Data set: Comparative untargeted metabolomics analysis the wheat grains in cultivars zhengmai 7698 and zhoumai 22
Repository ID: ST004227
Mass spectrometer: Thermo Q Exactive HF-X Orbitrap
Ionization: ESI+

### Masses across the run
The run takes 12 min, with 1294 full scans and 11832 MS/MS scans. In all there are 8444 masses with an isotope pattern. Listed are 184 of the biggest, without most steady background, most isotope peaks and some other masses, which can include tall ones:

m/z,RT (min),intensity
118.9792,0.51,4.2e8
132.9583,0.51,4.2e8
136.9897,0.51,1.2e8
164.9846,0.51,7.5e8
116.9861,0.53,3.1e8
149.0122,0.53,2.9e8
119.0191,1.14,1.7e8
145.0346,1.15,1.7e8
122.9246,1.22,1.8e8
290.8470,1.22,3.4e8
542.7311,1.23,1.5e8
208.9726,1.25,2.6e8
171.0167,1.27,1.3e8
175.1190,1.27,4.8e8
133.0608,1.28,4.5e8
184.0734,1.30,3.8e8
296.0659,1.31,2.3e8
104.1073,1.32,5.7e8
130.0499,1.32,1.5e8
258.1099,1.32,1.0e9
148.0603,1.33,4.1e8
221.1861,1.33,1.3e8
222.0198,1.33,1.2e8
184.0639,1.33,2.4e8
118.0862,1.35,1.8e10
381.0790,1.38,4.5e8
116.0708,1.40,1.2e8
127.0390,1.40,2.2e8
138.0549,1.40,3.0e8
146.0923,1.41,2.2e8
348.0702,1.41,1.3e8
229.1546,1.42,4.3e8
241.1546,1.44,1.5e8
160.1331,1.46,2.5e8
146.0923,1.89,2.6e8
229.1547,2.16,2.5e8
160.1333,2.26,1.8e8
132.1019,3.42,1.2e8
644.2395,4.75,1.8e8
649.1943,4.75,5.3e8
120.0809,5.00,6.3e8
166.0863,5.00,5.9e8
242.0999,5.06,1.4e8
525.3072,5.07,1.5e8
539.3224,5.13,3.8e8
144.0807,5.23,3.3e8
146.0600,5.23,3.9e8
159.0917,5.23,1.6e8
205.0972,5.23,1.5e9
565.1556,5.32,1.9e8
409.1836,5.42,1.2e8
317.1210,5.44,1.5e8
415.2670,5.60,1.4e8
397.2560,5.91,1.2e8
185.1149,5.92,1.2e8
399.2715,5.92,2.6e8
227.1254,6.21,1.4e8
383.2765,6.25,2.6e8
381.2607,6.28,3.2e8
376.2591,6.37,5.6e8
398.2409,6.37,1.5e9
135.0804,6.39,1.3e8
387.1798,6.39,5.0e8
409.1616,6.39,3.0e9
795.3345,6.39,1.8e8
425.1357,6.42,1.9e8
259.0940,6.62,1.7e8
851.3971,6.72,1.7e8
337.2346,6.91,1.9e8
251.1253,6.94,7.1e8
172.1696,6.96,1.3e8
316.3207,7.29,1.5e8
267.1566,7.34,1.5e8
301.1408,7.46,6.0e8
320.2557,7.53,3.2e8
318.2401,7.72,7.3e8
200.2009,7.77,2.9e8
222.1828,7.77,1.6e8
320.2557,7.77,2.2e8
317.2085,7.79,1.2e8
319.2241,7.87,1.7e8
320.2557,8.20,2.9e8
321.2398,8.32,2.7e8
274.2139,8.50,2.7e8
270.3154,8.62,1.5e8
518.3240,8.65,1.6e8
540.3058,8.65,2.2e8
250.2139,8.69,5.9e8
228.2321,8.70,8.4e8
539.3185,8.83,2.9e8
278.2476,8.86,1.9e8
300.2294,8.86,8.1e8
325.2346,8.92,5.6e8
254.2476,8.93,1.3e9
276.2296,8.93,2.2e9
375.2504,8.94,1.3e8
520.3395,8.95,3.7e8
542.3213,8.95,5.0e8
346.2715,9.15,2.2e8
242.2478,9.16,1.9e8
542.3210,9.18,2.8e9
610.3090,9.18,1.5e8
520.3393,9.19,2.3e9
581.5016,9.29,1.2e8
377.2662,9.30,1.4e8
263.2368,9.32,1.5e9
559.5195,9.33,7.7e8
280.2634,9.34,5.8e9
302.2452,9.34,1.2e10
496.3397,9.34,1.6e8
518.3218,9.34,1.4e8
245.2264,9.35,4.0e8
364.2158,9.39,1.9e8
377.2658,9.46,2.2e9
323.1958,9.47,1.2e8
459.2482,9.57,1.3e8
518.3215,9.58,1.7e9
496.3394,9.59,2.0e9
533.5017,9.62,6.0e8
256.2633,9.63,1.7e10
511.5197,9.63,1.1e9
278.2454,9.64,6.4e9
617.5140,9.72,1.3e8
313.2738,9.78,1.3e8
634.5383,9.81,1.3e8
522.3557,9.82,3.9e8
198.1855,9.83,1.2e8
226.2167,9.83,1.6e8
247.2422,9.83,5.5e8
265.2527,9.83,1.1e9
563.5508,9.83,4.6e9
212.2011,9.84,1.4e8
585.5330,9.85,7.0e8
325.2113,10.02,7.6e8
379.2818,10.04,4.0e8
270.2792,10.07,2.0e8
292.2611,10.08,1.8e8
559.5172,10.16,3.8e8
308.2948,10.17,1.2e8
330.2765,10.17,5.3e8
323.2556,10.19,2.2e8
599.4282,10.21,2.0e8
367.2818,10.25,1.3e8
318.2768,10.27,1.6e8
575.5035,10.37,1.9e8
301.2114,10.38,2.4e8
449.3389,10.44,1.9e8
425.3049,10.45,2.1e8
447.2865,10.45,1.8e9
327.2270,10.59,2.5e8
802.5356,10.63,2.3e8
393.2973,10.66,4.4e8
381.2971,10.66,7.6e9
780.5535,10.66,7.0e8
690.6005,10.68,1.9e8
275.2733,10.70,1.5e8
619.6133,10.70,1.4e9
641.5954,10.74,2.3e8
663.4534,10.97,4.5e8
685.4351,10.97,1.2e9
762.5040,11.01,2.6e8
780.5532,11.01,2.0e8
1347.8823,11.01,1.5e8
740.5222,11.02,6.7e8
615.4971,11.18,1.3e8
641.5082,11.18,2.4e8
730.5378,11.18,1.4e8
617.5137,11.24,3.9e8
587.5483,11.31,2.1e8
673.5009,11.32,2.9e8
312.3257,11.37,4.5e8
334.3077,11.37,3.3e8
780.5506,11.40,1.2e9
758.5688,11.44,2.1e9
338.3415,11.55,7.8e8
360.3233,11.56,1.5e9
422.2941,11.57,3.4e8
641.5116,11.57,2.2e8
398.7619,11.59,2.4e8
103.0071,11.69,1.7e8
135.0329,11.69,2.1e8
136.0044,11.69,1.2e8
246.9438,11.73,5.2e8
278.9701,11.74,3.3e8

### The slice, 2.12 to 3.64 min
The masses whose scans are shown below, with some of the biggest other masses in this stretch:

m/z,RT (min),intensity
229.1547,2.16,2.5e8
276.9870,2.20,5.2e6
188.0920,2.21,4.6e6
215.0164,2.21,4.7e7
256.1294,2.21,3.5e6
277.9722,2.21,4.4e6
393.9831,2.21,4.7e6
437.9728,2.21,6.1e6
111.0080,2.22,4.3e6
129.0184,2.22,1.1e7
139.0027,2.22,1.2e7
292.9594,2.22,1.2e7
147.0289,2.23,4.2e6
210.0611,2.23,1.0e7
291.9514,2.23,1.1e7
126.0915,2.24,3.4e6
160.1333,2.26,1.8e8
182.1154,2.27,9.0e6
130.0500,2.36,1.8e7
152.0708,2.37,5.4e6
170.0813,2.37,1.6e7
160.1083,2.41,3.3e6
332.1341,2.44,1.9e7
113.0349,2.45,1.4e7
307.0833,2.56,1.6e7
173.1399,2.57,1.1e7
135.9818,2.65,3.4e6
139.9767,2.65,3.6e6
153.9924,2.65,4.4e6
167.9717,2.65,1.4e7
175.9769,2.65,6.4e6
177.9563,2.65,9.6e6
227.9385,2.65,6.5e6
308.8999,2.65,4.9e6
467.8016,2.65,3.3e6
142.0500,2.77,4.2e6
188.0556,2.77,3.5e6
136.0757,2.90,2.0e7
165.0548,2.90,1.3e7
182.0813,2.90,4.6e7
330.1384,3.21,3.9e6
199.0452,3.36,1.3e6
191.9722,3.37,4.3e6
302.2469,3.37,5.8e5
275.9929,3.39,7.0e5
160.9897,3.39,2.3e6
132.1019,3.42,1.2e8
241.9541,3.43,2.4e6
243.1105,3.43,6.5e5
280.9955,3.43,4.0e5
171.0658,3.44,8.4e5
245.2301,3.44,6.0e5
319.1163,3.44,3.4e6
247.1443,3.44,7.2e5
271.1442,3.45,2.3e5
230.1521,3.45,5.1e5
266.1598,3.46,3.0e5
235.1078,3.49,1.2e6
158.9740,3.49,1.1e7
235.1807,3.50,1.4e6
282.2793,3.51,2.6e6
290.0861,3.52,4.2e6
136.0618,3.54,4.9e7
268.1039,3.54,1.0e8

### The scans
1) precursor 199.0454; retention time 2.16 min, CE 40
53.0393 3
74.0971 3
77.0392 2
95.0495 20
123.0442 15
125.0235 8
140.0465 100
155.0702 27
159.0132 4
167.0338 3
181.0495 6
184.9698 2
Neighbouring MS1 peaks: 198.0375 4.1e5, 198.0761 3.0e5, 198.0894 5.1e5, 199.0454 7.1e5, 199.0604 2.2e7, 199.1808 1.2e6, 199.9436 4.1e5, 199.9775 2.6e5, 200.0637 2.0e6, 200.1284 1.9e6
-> Unassigned. The spectrum may be mixed.

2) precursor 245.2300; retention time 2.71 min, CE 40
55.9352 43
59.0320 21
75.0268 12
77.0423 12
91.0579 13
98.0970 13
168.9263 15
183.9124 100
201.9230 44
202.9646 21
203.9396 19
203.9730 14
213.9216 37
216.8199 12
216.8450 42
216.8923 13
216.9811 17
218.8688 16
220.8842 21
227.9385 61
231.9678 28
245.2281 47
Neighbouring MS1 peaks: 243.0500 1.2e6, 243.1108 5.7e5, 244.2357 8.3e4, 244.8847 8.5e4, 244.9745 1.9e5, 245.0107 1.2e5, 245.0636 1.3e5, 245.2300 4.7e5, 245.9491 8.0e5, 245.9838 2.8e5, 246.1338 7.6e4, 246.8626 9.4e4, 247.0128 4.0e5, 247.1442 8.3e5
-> No annotation. The spectrum may be mixed.

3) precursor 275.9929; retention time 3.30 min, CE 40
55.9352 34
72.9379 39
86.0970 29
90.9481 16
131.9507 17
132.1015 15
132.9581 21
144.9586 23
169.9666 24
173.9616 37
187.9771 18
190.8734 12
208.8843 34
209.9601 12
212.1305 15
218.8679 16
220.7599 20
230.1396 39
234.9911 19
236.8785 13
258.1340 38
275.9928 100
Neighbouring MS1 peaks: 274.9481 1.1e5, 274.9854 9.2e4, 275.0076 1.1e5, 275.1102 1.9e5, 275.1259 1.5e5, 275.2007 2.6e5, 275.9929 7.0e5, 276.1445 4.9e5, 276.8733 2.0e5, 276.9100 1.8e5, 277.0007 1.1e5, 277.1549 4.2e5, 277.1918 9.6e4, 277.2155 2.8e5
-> Reads as inorganic or metal-containing ion.

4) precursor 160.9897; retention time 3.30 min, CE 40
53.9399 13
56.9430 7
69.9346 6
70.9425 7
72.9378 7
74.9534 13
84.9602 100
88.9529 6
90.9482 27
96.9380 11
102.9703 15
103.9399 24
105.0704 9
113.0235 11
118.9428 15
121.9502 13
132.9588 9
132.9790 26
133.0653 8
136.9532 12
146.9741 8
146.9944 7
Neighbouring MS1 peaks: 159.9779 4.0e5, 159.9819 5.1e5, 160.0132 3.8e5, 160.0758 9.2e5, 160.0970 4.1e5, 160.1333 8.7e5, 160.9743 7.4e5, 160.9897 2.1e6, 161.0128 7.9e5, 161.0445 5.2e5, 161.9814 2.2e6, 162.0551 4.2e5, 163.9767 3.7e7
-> Reads as inorganic or metal-containing ion. The spectrum may be mixed.

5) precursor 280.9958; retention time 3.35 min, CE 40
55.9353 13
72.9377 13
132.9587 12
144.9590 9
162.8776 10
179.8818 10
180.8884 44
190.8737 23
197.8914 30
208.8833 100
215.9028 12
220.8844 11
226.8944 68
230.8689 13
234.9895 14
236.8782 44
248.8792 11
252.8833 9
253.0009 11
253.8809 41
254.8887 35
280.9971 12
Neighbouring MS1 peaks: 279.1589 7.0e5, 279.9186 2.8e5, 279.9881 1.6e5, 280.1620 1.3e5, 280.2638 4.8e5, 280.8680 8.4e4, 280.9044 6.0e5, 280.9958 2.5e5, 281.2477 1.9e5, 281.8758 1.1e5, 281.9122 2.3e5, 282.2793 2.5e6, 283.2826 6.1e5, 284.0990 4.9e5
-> Reads as inorganic or metal-containing ion. The spectrum may be mixed.

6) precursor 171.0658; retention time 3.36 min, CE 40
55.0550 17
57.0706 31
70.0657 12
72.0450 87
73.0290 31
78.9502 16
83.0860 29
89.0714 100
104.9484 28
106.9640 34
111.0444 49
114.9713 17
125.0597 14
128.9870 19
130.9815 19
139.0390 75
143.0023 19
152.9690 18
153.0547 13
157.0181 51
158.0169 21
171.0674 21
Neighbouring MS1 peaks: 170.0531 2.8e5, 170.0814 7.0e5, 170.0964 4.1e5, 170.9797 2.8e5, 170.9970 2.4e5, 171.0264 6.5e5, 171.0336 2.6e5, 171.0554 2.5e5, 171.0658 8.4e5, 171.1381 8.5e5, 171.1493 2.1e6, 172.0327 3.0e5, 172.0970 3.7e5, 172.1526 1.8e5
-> Losses from the precursor: CH4O to 139.0390, C2H4O2 to 111.0444. Low-mass fragments fit 111.0444 C6H7O2+, 89.0714 C3H9N2O+, 83.0860 C6H11+, 73.0290 C3H5O2+, 57.0706 C4H9+, 55.0550 C4H7+. The spectrum may be mixed.

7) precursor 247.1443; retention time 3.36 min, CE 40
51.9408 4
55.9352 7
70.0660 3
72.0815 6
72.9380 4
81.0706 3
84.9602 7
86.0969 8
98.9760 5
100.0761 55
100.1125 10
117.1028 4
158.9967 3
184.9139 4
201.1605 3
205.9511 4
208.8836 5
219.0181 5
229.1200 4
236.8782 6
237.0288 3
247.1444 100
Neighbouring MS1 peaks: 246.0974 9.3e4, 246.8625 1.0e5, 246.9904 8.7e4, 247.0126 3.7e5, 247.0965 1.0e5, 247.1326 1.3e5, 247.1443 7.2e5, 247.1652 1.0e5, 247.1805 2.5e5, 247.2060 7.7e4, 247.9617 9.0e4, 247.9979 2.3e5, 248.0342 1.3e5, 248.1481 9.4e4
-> Candidate ion formulas, none certain: C14H19N2O2+, score 0.56. If right, neutral C14H18N2O2, [M+H]+. Under C14H19N2O2+: peaks explained: 117.1028 C5H13N2O+, 100.1125 C6H14N+, 100.0761 C5H10NO+, 86.0969 C5H12N+, 81.0706 C6H9+, 72.0815 C4H10N+, 70.0660 C4H8N+. The spectrum may be mixed.

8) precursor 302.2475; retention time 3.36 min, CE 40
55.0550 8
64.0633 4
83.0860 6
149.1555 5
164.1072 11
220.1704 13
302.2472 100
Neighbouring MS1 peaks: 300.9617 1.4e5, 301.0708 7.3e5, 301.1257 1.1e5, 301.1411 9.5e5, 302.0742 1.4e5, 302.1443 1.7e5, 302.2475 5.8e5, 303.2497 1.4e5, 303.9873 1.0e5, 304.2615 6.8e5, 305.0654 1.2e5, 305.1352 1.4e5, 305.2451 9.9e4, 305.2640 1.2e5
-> Tentative composition C20H32NO+.
Fragment ions: 302.2472 C20H32NO+ precursor; 220.1704 C14H22NO+ (loss of C6H10); 164.1072 C10H14NO+; 83.0860 C6H11+; 55.0550 C4H7+

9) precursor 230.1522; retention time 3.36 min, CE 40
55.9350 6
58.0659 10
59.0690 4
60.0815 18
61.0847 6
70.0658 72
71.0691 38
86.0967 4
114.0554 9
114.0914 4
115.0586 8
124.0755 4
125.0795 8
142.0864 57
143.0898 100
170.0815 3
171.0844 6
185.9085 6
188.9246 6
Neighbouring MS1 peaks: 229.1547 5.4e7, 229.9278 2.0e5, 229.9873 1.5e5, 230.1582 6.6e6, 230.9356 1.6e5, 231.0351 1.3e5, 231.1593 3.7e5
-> Low-mass fragments fit 114.0554 C5H8NO2+, 70.0658 C4H8N+, 60.0815 C3H10N+, 58.0659 C3H8N+. The spectrum may be mixed.

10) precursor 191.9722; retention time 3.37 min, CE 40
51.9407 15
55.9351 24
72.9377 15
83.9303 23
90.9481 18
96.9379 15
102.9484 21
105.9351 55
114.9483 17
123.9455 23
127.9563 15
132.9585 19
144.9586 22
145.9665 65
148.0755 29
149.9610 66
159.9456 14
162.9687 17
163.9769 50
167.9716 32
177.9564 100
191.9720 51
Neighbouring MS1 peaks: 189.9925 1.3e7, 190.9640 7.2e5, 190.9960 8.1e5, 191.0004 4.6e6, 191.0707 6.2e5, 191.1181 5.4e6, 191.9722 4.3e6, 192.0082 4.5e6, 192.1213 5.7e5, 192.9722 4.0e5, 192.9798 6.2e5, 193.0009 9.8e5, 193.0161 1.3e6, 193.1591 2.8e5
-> Reads as inorganic or metal-containing ion. The spectrum may be mixed.

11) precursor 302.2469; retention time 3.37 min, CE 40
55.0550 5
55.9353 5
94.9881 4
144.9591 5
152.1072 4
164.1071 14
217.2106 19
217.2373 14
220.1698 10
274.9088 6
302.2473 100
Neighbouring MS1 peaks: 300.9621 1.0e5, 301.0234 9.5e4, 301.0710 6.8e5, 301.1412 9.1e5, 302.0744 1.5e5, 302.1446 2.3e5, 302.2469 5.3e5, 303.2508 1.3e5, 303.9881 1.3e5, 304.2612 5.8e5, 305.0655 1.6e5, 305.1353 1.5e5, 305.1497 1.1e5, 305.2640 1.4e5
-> The ion is C20H32NO+. A better scan would help confirm this.

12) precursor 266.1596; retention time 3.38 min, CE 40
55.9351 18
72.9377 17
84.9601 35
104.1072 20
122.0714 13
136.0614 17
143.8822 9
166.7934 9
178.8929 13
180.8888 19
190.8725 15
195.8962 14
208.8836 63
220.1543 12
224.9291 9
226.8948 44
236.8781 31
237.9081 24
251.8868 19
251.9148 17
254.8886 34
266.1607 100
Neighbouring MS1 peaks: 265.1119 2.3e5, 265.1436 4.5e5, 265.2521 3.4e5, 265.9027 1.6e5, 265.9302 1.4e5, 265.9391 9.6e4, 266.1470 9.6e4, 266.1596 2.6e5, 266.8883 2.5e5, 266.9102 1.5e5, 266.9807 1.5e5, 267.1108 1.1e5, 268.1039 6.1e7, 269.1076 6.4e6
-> Losses from the precursor: C6H10O5 to 104.1072. Low-mass fragments fit 122.0714 C6H8N3+, 104.1072 C5H14NO+. The spectrum may be mixed.

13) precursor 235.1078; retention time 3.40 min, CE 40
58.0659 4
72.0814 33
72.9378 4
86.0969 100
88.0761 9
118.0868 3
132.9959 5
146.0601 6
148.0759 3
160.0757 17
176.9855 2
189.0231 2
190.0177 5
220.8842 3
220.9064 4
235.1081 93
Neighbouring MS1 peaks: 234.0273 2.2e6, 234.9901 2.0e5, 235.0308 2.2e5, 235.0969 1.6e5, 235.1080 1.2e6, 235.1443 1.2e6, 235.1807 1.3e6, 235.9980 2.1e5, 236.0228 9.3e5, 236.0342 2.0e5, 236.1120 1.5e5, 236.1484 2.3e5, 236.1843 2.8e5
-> Likely formula C12H14N2O3 ([M+H]+, ion C12H15N2O3+). The spectrum may be mixed.

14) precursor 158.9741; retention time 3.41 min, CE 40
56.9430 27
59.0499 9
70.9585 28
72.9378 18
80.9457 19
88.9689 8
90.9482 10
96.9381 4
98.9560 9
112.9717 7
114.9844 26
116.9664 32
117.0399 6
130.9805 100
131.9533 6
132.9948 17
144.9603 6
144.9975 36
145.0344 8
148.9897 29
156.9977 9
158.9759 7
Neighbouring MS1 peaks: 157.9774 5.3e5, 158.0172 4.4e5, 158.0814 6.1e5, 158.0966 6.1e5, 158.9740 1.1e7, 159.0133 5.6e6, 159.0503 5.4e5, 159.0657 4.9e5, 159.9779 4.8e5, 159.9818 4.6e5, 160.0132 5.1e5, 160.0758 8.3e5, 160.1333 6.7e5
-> Reads as inorganic or metal-containing ion.

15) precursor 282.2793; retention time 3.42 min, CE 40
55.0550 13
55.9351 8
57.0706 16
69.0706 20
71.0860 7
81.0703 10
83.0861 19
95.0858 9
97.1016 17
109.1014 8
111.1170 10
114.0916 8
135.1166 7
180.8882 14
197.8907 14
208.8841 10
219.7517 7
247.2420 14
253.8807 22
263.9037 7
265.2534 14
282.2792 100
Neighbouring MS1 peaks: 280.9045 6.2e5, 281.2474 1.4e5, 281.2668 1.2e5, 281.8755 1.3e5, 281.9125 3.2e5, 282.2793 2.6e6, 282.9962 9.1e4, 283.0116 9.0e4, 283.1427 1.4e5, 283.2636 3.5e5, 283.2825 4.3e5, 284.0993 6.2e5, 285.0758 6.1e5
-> The ion is C18H36NO+.
Fragment ions: 282.2792 C18H36NO+ precursor; 265.2534 C18H33O+ (loss of NH3); 247.2420 C18H31+ (loss of H2O + NH3); 135.1166 C10H15+; 114.0916 C6H12NO+; 111.1170 C8H15+; 109.1014 C8H13+; 97.1016 C7H13+; 95.0858 C7H11+; 83.0861 C6H11+; 81.0703 C6H9+; 71.0860 C5H11+; 69.0706 C5H9+; 57.0706 C4H9+; 55.0550 C4H7+

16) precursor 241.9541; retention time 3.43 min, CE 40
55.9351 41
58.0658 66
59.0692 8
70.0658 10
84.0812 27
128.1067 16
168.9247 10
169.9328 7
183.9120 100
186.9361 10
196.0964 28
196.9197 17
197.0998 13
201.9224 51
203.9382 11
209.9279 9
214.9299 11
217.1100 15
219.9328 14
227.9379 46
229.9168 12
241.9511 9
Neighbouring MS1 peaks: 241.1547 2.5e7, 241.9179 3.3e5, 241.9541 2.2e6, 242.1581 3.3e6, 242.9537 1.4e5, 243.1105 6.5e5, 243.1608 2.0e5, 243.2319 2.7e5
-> Reads as iron adduct ion (FeC4H10O6S+). The spectrum may be mixed.

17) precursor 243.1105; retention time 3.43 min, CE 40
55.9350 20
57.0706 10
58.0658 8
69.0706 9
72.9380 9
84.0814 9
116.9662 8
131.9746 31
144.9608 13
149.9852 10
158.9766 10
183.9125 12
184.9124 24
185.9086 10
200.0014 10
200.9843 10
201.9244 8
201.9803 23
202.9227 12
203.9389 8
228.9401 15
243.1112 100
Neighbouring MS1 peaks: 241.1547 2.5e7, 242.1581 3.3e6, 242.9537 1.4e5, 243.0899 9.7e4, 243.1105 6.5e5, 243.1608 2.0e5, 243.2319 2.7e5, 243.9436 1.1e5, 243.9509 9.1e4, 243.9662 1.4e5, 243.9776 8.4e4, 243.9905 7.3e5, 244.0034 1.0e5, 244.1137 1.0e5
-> The ion is C12H16N2NaO2+. This ion alone may not settle the call. The spectrum may be mixed.

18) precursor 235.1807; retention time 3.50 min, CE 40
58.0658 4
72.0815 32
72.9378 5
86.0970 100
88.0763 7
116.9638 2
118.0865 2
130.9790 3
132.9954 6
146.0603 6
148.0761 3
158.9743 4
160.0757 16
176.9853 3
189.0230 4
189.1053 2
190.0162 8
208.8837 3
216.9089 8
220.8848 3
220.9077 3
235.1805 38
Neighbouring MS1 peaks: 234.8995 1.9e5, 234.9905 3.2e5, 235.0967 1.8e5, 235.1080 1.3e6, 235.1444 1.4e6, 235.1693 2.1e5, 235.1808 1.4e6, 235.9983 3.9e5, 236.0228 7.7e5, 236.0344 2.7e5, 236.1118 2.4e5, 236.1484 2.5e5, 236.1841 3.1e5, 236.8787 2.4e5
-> Likely formula C14H22N2O ([M+H]+, ion C14H23N2O+). Likely class: Benzene and substituted derivatives. The spectrum may be mixed.
Fragment ions: 235.1805 C14H23N2O+ precursor; 88.0763 C4H10NO+; 86.0970 C5H12N+; 72.0815 C4H10N+; 58.0658 C3H8N+

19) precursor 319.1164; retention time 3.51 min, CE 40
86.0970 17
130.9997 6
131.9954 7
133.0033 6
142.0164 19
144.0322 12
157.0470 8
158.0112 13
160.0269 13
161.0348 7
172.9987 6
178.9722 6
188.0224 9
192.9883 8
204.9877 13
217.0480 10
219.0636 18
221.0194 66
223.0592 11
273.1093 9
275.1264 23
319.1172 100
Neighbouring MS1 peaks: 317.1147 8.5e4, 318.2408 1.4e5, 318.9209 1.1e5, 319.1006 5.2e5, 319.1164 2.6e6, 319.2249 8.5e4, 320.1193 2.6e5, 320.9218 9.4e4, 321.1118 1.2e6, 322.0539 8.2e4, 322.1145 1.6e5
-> Losses from the precursor: CO2 to 275.1264. Low-mass fragments fit 86.0970 C5H12N+.

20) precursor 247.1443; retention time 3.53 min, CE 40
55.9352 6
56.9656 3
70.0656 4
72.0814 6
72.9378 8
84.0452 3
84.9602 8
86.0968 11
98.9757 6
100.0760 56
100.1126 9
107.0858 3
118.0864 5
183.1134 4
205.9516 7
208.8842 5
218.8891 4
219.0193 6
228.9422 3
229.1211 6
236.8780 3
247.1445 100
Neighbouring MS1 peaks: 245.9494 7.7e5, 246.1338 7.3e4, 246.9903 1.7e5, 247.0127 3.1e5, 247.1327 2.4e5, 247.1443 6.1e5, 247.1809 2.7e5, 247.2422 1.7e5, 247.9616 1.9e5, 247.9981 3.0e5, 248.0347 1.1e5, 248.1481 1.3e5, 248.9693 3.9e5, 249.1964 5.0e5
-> Low-mass fragments fit 107.0858 C8H11+, 100.1126 C6H14N+, 100.0760 C5H10NO+, 86.0968 C5H12N+, 84.0452 C4H6NO+, 72.0814 C4H10N+, 70.0656 C4H8N+. Candidate ion formulas, none certain: C14H19N2O2+, score 0.34. The spectrum may be mixed.

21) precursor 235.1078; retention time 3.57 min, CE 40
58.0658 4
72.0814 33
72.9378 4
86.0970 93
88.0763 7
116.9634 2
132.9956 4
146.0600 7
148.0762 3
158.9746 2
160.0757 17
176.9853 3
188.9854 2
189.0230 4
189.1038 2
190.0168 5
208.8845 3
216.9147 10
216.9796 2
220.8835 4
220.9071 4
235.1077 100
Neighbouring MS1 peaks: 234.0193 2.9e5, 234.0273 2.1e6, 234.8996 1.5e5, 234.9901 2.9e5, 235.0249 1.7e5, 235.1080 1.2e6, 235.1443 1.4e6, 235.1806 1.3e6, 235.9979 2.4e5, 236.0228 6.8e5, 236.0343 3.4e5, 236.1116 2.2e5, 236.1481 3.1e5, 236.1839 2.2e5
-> Likely formula C12H14N2O3 ([M+H]+, ion C12H15N2O3+). The spectrum may be mixed.

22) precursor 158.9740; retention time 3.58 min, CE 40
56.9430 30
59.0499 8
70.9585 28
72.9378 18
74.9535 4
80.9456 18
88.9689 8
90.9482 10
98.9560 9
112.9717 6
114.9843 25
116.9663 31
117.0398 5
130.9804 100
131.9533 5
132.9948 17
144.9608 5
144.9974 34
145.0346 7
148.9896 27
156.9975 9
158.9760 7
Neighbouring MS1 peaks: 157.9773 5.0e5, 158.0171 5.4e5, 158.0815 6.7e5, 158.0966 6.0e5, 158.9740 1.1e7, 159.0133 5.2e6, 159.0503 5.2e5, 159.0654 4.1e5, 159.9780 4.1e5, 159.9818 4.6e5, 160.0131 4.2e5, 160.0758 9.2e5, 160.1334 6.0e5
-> Reads as inorganic or metal-containing ion.

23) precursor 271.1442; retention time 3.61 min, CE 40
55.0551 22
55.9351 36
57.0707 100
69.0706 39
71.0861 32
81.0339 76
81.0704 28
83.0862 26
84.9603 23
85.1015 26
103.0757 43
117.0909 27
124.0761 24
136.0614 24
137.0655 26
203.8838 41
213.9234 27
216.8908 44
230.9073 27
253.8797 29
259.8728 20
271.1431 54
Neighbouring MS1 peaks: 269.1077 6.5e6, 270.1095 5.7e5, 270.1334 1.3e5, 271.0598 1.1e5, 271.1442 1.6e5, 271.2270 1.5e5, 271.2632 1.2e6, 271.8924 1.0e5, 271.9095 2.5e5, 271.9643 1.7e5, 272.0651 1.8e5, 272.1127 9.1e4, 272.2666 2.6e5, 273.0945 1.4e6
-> Tentative composition C16H19N2O2+. This spectrum alone may not be enough to confirm it. The spectrum may be mixed.
Fragment ions: 271.1431 C16H19N2O2+ precursor; 124.0761 C7H10NO+; 117.0909 C6H13O2+; 103.0757 C5H11O2+; 85.1015 C6H13+; 83.0862 C6H11+; 81.0704 C6H9+; 81.0339 C5H5O+; 71.0861 C5H11+; 69.0706 C5H9+; 57.0707 C4H9+; 55.0551 C4H7+

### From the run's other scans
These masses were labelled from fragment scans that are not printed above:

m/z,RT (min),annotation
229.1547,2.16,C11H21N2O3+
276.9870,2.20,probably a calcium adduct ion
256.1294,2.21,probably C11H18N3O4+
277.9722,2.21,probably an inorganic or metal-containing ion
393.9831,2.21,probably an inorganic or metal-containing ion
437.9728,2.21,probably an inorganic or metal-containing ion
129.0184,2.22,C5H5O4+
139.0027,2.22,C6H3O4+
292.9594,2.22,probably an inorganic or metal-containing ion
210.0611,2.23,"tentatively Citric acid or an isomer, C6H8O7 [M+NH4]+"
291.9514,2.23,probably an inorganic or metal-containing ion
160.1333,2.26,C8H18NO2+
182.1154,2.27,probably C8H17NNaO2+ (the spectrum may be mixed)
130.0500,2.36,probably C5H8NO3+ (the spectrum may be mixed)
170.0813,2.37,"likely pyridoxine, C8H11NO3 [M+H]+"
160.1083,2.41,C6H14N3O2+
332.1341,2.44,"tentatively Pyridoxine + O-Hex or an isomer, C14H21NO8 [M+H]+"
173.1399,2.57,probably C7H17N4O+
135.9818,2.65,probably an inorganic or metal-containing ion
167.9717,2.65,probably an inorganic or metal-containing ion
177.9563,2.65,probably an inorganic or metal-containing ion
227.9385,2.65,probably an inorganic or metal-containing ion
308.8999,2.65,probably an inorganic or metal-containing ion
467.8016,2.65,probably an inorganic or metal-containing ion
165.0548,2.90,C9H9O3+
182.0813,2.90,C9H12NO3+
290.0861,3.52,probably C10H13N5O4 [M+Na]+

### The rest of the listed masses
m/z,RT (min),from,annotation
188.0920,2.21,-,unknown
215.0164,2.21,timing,probably [M+Na]+ of the molecule that gives 210.0611 (tentatively Citric acid or an isomer)
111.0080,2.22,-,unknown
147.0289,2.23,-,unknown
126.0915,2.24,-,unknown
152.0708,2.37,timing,probably [M+H-H2O]+ of the molecule that gives 170.0813 (likely pyridoxine)
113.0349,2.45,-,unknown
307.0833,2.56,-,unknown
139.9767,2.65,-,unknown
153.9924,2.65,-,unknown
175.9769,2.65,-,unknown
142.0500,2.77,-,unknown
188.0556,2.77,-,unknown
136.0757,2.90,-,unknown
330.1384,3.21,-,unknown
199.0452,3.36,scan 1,unknown
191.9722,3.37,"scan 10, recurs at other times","probably an inorganic or metal-containing ion (perhaps background, or a peak's tail)"
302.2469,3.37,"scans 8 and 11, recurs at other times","tentatively C20H32NO+ (perhaps background, or a peak's tail)"
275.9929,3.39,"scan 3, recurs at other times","probably an inorganic or metal-containing ion (perhaps background, or a peak's tail)"
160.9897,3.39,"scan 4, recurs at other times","probably an inorganic or metal-containing ion (perhaps background, or a peak's tail)"
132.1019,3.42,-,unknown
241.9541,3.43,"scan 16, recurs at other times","probably an iron adduct ion (perhaps background, or a peak's tail)"
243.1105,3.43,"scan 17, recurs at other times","probably C12H16N2NaO2+ (the spectrum may be mixed) (perhaps background, or a peak's tail)"
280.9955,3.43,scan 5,probably an inorganic or metal-containing ion
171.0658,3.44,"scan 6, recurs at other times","unknown (perhaps background, or a peak's tail)"
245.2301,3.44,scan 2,unknown
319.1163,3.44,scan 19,unknown
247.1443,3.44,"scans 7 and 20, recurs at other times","unknown (perhaps background, or a peak's tail)"
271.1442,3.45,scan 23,tentatively C16H19N2O2+ (the spectrum may be mixed)
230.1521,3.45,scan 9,unknown
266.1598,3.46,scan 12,unknown
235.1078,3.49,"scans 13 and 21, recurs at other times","probably C12H14N2O3 [M+H]+ (the spectrum may be mixed) (perhaps background, or a peak's tail)"
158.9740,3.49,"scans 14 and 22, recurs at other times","probably an inorganic or metal-containing ion (perhaps background, or a peak's tail)"
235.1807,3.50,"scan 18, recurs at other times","probably C14H22N2O [M+H]+ (the spectrum may be mixed) (perhaps background, or a peak's tail)"
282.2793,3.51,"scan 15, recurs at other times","C18H36NO+ (perhaps background, or a peak's tail)"
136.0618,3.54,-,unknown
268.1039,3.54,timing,probably [M+H]+ of the molecule that gives 290.0861 (C10H13N5O4)

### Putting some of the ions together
- At 2.23 min, 2 masses probably come from one molecule, tentatively Citric acid or an isomer (C6H8O7): 210.0611 [M+NH4]+ and 215.0164 [M+Na]+.
- At 2.37 min, 2 masses probably come from one molecule, likely pyridoxine (C8H11NO3): 170.0813 [M+H]+ and 152.0708 [M+H-H2O]+.
- At 3.52 min, 2 masses probably come from one molecule, C10H13N5O4: 290.0861 [M+Na]+ and 268.1039 [M+H]+.